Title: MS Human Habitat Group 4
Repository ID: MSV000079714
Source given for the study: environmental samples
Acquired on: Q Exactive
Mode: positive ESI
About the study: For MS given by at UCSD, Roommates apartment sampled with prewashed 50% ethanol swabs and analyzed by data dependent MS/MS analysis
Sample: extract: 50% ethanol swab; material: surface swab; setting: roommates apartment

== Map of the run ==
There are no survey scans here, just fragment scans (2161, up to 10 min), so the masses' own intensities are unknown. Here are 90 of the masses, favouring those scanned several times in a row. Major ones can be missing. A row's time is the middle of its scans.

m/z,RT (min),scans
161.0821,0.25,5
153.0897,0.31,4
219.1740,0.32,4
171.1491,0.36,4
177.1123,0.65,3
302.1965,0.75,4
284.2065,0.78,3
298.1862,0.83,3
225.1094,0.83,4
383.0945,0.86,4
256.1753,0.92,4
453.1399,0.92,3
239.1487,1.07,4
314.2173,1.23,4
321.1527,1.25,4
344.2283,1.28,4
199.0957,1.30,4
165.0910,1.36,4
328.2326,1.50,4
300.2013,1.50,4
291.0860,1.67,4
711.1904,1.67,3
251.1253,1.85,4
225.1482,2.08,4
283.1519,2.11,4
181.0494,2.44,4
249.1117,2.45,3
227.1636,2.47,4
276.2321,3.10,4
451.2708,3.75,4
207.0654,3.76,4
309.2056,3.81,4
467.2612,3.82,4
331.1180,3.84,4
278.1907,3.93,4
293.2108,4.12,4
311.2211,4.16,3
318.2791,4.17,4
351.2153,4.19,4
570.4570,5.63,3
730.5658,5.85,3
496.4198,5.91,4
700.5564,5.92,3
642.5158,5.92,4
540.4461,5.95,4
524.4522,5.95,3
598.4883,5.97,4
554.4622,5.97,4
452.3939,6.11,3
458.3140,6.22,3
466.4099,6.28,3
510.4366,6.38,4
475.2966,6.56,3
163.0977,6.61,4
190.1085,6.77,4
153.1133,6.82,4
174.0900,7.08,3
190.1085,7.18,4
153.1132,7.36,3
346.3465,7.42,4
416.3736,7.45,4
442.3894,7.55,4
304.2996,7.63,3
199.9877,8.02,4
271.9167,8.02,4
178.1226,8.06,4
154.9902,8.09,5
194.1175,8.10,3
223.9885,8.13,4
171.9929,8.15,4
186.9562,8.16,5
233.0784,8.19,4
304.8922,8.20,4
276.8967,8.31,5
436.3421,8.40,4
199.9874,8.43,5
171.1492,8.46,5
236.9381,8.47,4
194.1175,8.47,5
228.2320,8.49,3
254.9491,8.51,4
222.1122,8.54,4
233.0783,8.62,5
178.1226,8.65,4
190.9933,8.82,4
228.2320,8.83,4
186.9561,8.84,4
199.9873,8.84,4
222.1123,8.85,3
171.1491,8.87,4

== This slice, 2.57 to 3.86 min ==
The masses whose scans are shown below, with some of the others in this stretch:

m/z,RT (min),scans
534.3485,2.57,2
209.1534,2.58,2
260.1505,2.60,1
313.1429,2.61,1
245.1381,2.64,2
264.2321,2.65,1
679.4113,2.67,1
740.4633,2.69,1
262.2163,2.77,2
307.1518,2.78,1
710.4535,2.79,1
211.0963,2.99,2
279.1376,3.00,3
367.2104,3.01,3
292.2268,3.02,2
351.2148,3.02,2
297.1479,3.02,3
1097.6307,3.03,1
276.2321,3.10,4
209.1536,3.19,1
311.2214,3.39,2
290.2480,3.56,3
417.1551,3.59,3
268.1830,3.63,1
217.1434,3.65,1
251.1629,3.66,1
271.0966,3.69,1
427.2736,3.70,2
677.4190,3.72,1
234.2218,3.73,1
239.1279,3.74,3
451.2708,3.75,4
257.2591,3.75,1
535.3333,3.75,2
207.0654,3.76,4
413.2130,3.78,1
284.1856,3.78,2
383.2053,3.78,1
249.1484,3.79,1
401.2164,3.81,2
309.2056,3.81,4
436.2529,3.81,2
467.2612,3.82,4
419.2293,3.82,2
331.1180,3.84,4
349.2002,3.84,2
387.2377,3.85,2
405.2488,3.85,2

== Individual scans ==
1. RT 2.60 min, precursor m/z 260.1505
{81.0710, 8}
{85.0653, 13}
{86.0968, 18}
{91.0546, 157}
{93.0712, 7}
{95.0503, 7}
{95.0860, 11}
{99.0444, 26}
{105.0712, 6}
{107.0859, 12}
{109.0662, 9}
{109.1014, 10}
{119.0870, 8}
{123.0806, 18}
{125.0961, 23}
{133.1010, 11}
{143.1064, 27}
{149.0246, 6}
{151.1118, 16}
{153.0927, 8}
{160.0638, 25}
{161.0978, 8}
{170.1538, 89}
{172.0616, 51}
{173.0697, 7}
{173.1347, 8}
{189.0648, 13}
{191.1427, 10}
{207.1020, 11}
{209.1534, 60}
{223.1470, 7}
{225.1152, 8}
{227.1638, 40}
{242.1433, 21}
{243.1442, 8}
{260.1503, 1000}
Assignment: By mass alone: 151.1118 C10H15O+, 125.0961 C8H13O+, 123.0806 C8H11O+, 109.1014 C8H13+, 107.0859 C8H11+, 99.0444 C5H7O2+, 95.0860 C7H11+, 86.0968 C5H12N+, 85.0653 C5H9O+. No confident formula. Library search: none.

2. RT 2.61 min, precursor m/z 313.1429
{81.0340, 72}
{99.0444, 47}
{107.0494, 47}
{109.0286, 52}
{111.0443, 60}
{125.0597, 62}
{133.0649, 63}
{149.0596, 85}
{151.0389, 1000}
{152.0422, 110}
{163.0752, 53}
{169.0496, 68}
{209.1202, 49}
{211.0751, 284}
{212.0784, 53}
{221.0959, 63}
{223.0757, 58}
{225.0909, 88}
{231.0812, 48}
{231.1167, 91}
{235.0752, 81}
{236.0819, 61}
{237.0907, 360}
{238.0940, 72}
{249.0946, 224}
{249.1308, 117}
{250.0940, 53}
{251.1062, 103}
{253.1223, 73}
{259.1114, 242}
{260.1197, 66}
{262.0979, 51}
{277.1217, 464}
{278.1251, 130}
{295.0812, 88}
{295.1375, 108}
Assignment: Reads as metal adduct ion.

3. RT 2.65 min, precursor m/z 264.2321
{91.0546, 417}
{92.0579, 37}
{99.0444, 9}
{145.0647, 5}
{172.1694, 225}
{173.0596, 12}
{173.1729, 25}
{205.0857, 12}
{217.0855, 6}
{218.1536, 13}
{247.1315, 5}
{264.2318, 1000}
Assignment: Likely formula C17H30NO ([M]+, ion C17H30NO+). Likely class: Benzene and substituted derivatives.
Structure candidates for C17H30NO [M]+, most likely first: C[N+](C)(CCCCCCCCO)Cc1ccccc1 (in silico): 14% | none of these: 86%
Peak assignments: 264.2318: C17H30NO+ (precursor) | 172.1694: C10H22NO+ loss of C7H8 | 91.0546: C7H7+

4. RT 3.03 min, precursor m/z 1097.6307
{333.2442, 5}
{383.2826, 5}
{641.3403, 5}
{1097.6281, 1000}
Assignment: Best ion formula, uncertain: C48H98NaO25+. Another ion of the same compound would help confirm this.

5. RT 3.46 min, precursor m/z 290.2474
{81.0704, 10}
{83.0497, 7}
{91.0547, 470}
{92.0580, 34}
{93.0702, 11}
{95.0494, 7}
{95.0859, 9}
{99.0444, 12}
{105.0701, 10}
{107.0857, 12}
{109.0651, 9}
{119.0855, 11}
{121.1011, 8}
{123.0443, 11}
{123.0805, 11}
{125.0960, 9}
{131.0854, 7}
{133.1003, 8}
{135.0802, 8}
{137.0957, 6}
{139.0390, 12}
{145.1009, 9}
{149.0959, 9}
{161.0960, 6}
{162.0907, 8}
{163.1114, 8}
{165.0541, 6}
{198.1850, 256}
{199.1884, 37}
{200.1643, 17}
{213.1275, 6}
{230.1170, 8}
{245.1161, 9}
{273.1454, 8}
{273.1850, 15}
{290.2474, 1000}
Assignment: Likely formula C19H32NO ([M]+, ion C19H32NO+).
Structure candidates for C19H32NO [M]+, most likely first: CC(=O)CCCCCCCC[N+](C)(C)Cc1ccccc1 (in silico): 20% | none of these: 80%
Peak assignments: 290.2474: C19H32NO+ (precursor) | 198.1850: C12H24NO+ loss of C7H8 | 91.0547: C7H7+

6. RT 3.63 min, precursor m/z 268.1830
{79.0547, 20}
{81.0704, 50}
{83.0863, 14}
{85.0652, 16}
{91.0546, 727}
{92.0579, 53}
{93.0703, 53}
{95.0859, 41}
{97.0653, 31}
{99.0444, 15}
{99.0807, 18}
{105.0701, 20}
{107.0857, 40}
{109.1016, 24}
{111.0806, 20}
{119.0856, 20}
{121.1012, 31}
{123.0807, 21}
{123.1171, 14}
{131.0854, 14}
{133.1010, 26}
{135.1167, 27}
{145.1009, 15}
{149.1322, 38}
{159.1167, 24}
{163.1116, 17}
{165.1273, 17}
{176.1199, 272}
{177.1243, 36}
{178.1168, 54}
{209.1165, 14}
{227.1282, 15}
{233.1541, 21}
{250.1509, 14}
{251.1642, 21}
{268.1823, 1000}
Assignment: By mass alone: 149.1322 C11H17+, 107.0857 C8H11+, 95.0859 C7H11+, 93.0703 C7H9+, 91.0546 C7H7+, 81.0704 C6H9+. Commonly read as 91.0546 (benzyl or tropylium), though other structures fit. No confident formula. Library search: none.

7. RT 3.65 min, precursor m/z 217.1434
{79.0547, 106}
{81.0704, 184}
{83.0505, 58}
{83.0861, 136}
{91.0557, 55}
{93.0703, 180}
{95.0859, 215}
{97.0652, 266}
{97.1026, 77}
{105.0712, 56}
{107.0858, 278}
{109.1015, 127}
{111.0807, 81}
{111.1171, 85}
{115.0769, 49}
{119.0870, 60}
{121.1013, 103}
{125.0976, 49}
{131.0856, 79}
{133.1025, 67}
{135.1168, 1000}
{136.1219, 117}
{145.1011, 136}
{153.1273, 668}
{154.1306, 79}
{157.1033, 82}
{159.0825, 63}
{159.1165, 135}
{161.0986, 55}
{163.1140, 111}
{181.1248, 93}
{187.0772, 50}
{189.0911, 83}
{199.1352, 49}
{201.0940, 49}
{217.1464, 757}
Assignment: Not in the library, but it fragments like Dodecanedioic acid (O=C(O)CCCCCCCCCCC(=O)O) offset by -14.0157 = -CH2. Likely C11H20O4, observed as [M+H]+. Probably one CH2 fewer (demethylated form or lower homolog); the site is not known. The formula is firmer than the structure.
Peak assignments: 153.1273: C10H17O+ loss of CH2O2 + H2O | 145.1011: C11H13+ | 135.1168: C10H15+ | 131.0856: C10H11+ | 121.1013: C9H13+ | 111.1171: C8H15+ | 111.0807: C7H11O+ | 109.1015: C8H13+ | 107.0858: C8H11+ | 97.0652: C6H9O+ | 95.0859: C7H11+ | 93.0703: C7H9+ | 83.0861: C6H11+ | 81.0704: C6H9+ | 79.0547: C6H7+

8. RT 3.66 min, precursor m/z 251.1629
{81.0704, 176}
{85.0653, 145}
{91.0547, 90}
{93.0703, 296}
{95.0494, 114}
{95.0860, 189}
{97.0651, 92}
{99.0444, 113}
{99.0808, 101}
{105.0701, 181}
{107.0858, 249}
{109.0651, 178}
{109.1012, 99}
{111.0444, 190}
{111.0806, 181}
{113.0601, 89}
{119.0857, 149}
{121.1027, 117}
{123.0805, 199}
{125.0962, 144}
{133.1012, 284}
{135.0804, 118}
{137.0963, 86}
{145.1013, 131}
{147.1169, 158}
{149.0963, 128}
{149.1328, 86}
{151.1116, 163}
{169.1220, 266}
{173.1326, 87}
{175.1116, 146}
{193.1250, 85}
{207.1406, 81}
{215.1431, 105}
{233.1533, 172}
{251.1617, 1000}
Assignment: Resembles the [M+H-2H2O]+ spectrum of 5-hydroxyculmorin (CC1(C)C(O)CCC2(C)C3C(O)CC2(C)C(O)C31, m/z 219.1743); the precursor differs by +O2. That gives C15H23O3+. The formula is firmer than the structure.
Peak assignments: 251.1617: C15H23O3+ (precursor) | 233.1533: C15H21O2+ loss of H2O | 173.1326: C13H17+ loss of C2H6O3 | 169.1220: C10H17O2+ loss of C5H6O | 149.1328: C11H17+ | 149.0963: C10H13O+ | 147.1169: C11H15+ | 145.1013: C11H13+ | 137.0963: C9H13O+ | 135.0804: C9H11O+ | 125.0962: C8H13O+ | 123.0805: C8H11O+ | 119.0857: C9H11+ | 113.0601: C6H9O2+ | 111.0806: C7H11O+ | 111.0444: C6H7O2+ | 109.1012: C8H13+ | 109.0651: C7H9O+ | 107.0858: C8H11+ | 105.0701: C8H9+ | 99.0808: C6H11O+ | 99.0444: C5H7O2+ | 97.0651: C6H9O+ | 95.0860: C7H11+ | 93.0703: C7H9+ | 91.0547: C7H7+ | 85.0653: C5H9O+ | 81.0704: C6H9+

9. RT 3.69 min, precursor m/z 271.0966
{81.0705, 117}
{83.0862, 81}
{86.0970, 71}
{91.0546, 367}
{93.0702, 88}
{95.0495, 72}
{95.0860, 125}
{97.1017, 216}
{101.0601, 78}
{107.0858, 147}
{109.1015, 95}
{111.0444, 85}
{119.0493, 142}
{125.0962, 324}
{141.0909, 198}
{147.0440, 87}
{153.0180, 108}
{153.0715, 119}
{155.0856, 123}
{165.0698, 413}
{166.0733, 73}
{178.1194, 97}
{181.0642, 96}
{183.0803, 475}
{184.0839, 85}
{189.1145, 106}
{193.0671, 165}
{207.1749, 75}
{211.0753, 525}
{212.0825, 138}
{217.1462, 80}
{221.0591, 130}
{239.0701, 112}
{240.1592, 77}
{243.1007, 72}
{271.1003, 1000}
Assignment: Losses from the precursor: CH4O to 239.0701, C2H4O2 to 211.0753. By mass alone: 155.0856 C12H11+, 111.0444 C6H7O2+, 107.0858 C8H11+, 101.0601 C5H9O2+, 97.1017 C7H13+, 95.0495 C6H7O+, 93.0702 C7H9+, 91.0546 C7H7+, 86.0970 C5H12N+, 83.0862 C6H11+, 81.0705 C6H9+. Commonly read as 91.0546 (benzyl or tropylium), though other structures fit. No confident formula. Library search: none.

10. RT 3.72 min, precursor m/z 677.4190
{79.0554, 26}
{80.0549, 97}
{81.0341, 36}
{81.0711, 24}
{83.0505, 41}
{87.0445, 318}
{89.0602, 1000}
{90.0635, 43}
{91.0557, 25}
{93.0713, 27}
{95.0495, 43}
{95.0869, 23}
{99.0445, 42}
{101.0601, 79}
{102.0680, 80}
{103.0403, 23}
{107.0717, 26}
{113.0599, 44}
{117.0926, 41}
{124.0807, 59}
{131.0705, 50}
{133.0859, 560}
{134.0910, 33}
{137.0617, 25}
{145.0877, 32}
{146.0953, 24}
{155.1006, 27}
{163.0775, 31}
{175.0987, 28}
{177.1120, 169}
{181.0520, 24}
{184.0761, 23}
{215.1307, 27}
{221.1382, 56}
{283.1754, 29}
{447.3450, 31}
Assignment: By mass alone: 101.0601 C5H9O2+, 89.0602 C4H9O2+, 87.0445 C4H7O2+. Commonly read as 89.0602 (polyethylene glycol unit), though other structures fit. No confident formula. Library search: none.

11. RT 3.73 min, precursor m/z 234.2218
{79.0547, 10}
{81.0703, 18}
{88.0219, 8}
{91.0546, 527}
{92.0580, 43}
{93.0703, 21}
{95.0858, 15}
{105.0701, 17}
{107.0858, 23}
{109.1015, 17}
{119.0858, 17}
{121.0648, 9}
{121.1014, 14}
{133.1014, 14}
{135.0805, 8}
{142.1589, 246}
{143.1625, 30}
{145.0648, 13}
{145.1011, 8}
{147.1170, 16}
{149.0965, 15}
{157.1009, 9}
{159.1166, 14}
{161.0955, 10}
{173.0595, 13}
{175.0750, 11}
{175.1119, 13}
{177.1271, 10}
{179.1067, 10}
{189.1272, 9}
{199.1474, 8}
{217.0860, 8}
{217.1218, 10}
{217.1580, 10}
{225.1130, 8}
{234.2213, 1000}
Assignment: Ion formula C16H28N+; adduct and structure open. Likely class: Benzene and substituted derivatives.
Structure candidates for C16H28N [M]+, most likely first: benzyl-heptyl-dimethylazanium, CCCCCCC[N+](C)(C)Cc1ccccc1: 10% | none of these: 90%
Peak assignments: 234.2213: C16H28N+ (precursor) | 142.1589: C9H20N+ loss of C7H8 | 107.0858: C8H11+ | 91.0546: C7H7+

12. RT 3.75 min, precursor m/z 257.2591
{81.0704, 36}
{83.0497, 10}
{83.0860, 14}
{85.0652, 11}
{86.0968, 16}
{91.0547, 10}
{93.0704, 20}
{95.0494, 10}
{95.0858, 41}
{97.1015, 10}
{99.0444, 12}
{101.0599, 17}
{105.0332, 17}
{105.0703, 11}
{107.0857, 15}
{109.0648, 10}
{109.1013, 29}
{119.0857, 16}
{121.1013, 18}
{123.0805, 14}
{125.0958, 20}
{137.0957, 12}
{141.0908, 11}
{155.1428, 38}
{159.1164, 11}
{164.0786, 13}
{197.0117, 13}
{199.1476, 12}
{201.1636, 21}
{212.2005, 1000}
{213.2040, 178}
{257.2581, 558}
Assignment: Likely N-[3-(dimethylamino)propyl]decanamide, CCCCCCCCCC(=O)NCCCN(C)C (C15H32N2O, [M+H]+). Likely class: Fatty Acyls.
Structure candidates for C15H32N2O [M+H]+, most likely first: N-[3-(dimethylamino)propyl]decanamide, CCCCCCCCCC(=O)NCCCN(C)C: 78% | none of these: 22%
Peak assignments: 257.2581: C15H33N2O+ (precursor) | 212.2005: C13H26NO+ loss of C2H7N | 95.0858: C7H11+

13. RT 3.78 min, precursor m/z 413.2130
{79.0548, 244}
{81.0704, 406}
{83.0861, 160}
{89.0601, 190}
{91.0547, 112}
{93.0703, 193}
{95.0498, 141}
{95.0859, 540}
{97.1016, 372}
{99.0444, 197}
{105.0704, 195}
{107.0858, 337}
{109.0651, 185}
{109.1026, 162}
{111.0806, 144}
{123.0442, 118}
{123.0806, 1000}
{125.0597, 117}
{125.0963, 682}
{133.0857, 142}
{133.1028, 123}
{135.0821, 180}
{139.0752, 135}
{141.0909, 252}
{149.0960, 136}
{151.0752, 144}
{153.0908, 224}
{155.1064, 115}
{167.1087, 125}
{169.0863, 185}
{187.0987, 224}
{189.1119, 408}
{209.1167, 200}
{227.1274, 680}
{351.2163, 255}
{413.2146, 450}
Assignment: By mass alone: 169.0863 C9H13O3+, 149.0960 C10H13O+, 141.0909 C8H13O2+, 125.0963 C8H13O+, 125.0597 C7H9O2+, 123.0806 C8H11O+, 123.0442 C7H7O2+, 111.0806 C7H11O+, 109.0651 C7H9O+, 107.0858 C8H11+, 105.0704 C8H9+, 99.0444 C5H7O2+, 97.1016 C7H13+, 95.0859 C7H11+, 95.0498 C6H7O+, 93.0703 C7H9+, 91.0547 C7H7+, 89.0601 C4H9O2+, 83.0861 C6H11+, 81.0704 C6H9+, 79.0548 C6H7+. Commonly read as 89.0601 (polyethylene glycol unit), though other structures fit. Formula candidates: C16H33N2O10+ 0.22. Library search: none.

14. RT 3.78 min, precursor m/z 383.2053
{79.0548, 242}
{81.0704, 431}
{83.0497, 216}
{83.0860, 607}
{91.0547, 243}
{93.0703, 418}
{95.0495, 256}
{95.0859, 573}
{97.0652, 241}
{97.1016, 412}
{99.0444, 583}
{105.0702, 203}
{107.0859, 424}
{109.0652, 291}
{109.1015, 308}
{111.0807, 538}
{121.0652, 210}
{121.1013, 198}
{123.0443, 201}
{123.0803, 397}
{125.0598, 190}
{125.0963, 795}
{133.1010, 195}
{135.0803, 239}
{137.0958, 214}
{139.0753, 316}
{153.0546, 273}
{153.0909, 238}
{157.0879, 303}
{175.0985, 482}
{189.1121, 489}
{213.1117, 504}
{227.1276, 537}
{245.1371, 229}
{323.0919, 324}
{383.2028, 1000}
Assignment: Best ion formula, uncertain: C18H32NaO7+. This spectrum alone may not be enough to confirm it.
Structure candidates for C18H32O7 [M+Na]+, most likely first: Tributyl citrate, CCCCOC(=O)CC(O)(CC(=O)OCCCC)C(=O)OCCCC: 36% | none of these: 64%
Peak assignments: 383.2028: C18H32NaO7+ (precursor) | 245.1371: C10H22NaO5+ | 227.1276: C12H19O4+ | 213.1117: C11H17O4+ | 189.1121: C9H17O4+ | 153.0909: C9H13O2+ | 153.0546: C8H9O3+ | 139.0753: C8H11O2+ | 137.0958: C9H13O+ | 135.0803: C9H11O+ | 125.0963: C8H13O+ | 125.0598: C7H9O2+ | 123.0803: C8H11O+ | 123.0443: C7H7O2+ | 121.1013: C9H13+ | 121.0652: C8H9O+ | 111.0807: C7H11O+ | 109.1015: C8H13+ | 109.0652: C7H9O+ | 107.0859: C8H11+ | 105.0702: C8H9+ | 99.0444: C5H7O2+ | 97.1016: C7H13+ | 97.0652: C6H9O+ | 95.0859: C7H11+ | 95.0495: C6H7O+ | 93.0703: C7H9+ | 91.0547: C7H7+ | 83.0860: C6H11+ | 83.0497: C5H7O+ | 81.0704: C6H9+ | 79.0548: C6H7+

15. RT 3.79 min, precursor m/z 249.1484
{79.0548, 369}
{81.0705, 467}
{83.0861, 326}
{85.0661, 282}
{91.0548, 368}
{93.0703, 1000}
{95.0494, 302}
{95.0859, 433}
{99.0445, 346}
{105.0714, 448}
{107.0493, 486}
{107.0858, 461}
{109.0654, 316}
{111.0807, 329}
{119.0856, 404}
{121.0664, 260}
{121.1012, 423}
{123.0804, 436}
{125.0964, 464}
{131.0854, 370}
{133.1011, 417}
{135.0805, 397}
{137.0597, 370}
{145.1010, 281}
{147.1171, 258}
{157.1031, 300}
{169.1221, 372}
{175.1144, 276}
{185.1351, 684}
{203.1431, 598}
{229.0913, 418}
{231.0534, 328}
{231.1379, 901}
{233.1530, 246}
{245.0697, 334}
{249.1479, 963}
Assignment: Ion formula C15H21O3+; adduct and structure open.
Peak assignments: 249.1479: C15H21O3+ (precursor) | 231.1379: C15H19O2+ loss of H2O | 203.1431: C14H19O+ loss of CH2O2 | 169.1221: C10H17O2+ loss of C5H4O | 147.1171: C11H15+ | 145.1010: C11H13+ | 137.0597: C8H9O2+ | 135.0805: C9H11O+ | 131.0854: C10H11+ | 125.0964: C8H13O+ | 123.0804: C8H11O+ | 121.1012: C9H13+ | 119.0856: C9H11+ | 111.0807: C7H11O+ | 109.0654: C7H9O+ | 107.0858: C8H11+ | 107.0493: C7H7O+ | 99.0445: C5H7O2+ | 95.0859: C7H11+ | 95.0494: C6H7O+ | 93.0703: C7H9+ | 91.0548: C7H7+ | 83.0861: C6H11+ | 81.0705: C6H9+ | 79.0548: C6H7+

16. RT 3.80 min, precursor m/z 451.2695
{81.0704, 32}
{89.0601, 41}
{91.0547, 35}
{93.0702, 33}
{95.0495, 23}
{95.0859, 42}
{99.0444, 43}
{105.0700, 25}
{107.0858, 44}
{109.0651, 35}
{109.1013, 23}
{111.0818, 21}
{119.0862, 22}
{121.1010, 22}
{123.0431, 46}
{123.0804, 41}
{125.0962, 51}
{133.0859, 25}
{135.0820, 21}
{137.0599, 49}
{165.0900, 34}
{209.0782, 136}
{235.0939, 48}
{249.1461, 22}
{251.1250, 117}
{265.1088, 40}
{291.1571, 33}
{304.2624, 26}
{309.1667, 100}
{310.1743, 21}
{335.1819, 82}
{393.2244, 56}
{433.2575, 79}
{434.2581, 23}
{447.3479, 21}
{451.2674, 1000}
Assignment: By mass alone: 125.0962 C8H13O+, 123.0804 C8H11O+, 121.1010 C9H13+, 119.0862 C9H11+, 109.1013 C8H13+, 109.0651 C7H9O+, 107.0858 C8H11+, 105.0700 C8H9+, 99.0444 C5H7O2+, 95.0859 C7H11+, 95.0495 C6H7O+, 93.0702 C7H9+, 91.0547 C7H7+, 89.0601 C4H9O2+, 81.0704 C6H9+. Commonly read as 91.0547 (benzyl or tropylium), 89.0601 (polyethylene glycol unit), though other structures fit. No confident formula. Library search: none.

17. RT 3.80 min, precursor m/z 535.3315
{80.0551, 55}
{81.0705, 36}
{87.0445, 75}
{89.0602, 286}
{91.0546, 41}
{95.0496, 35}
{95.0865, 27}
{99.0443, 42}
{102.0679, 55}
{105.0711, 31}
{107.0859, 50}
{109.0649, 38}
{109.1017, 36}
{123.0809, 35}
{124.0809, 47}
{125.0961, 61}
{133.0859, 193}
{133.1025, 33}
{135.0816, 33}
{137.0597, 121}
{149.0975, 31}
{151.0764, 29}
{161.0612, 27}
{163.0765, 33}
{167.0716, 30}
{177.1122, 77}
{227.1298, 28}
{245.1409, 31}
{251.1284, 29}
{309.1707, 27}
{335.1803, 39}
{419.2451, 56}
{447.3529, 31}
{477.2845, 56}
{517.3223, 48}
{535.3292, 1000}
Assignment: Losses from the precursor: H2O to 517.3223. By mass alone: 125.0961 C8H13O+, 123.0809 C8H11O+, 109.1017 C8H13+, 109.0649 C7H9O+, 107.0859 C8H11+, 99.0443 C5H7O2+, 95.0496 C6H7O+, 91.0546 C7H7+, 89.0602 C4H9O2+, 87.0445 C4H7O2+, 81.0705 C6H9+. Commonly read as 89.0602 (polyethylene glycol unit), though other structures fit. No confident formula. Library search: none.

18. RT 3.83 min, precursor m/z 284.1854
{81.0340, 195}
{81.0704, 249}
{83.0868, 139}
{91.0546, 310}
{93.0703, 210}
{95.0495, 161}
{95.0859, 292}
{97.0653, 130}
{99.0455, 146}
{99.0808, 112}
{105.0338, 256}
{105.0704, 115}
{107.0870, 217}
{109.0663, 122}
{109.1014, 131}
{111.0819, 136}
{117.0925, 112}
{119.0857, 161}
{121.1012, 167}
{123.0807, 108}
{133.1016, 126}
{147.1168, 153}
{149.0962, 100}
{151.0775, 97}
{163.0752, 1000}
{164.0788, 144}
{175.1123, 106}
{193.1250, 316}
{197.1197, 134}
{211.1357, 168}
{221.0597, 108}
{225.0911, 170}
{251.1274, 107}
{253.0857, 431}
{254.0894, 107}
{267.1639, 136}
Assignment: Likely formula C15H22O4 ([M+NH4]+, ion C15H26NO4+).

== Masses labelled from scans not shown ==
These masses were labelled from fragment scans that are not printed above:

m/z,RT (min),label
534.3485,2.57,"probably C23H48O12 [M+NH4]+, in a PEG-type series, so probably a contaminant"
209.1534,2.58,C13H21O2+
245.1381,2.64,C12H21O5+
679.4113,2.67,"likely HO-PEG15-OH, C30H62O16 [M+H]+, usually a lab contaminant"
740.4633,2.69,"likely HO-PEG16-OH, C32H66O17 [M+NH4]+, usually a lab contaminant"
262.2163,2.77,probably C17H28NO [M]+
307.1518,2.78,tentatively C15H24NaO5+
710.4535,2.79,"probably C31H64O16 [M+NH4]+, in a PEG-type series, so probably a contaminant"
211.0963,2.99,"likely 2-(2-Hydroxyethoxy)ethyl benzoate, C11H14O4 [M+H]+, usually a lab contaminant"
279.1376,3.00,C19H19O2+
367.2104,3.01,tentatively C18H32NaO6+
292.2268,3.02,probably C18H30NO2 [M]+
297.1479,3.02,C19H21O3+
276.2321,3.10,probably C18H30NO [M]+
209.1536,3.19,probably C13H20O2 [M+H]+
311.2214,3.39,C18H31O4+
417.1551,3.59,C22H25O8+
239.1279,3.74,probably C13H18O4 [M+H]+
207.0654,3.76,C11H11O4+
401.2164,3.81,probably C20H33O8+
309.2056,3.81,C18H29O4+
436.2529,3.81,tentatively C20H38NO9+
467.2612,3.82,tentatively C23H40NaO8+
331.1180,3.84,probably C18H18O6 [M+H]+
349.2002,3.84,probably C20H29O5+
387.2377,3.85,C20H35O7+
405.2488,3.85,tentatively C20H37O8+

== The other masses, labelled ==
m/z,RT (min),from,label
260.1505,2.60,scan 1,not assigned
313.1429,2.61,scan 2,probably a metal adduct ion
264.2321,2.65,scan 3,probably C17H30NO [M]+
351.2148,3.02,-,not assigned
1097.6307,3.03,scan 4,tentatively C48H98NaO25+
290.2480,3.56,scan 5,probably C19H32NO [M]+
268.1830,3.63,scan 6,not assigned
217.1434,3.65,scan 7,probably C11H20O4 [M+H]+
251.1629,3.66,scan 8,C15H23O3+
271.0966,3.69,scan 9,not assigned
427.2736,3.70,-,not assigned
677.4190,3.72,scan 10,not assigned
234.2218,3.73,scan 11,C16H28N+
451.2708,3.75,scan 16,not assigned
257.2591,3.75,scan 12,"likely N-[3-(dimethylamino)propyl]decanamide, C15H32N2O [M+H]+, usually a lab contaminant"
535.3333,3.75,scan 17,not assigned
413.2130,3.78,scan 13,not assigned
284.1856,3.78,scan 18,probably C15H22O4 [M+NH4]+
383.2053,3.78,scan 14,tentatively C18H32NaO7+
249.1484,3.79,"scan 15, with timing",probably [M+H-H2O]+ of the molecule that gives 284.1856 (C15H22O4)
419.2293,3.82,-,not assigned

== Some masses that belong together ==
- At 3.78 min, 2 masses probably come from one molecule, C15H22O4: 284.1856 [M+NH4]+ and 249.1484 [M+H-H2O]+.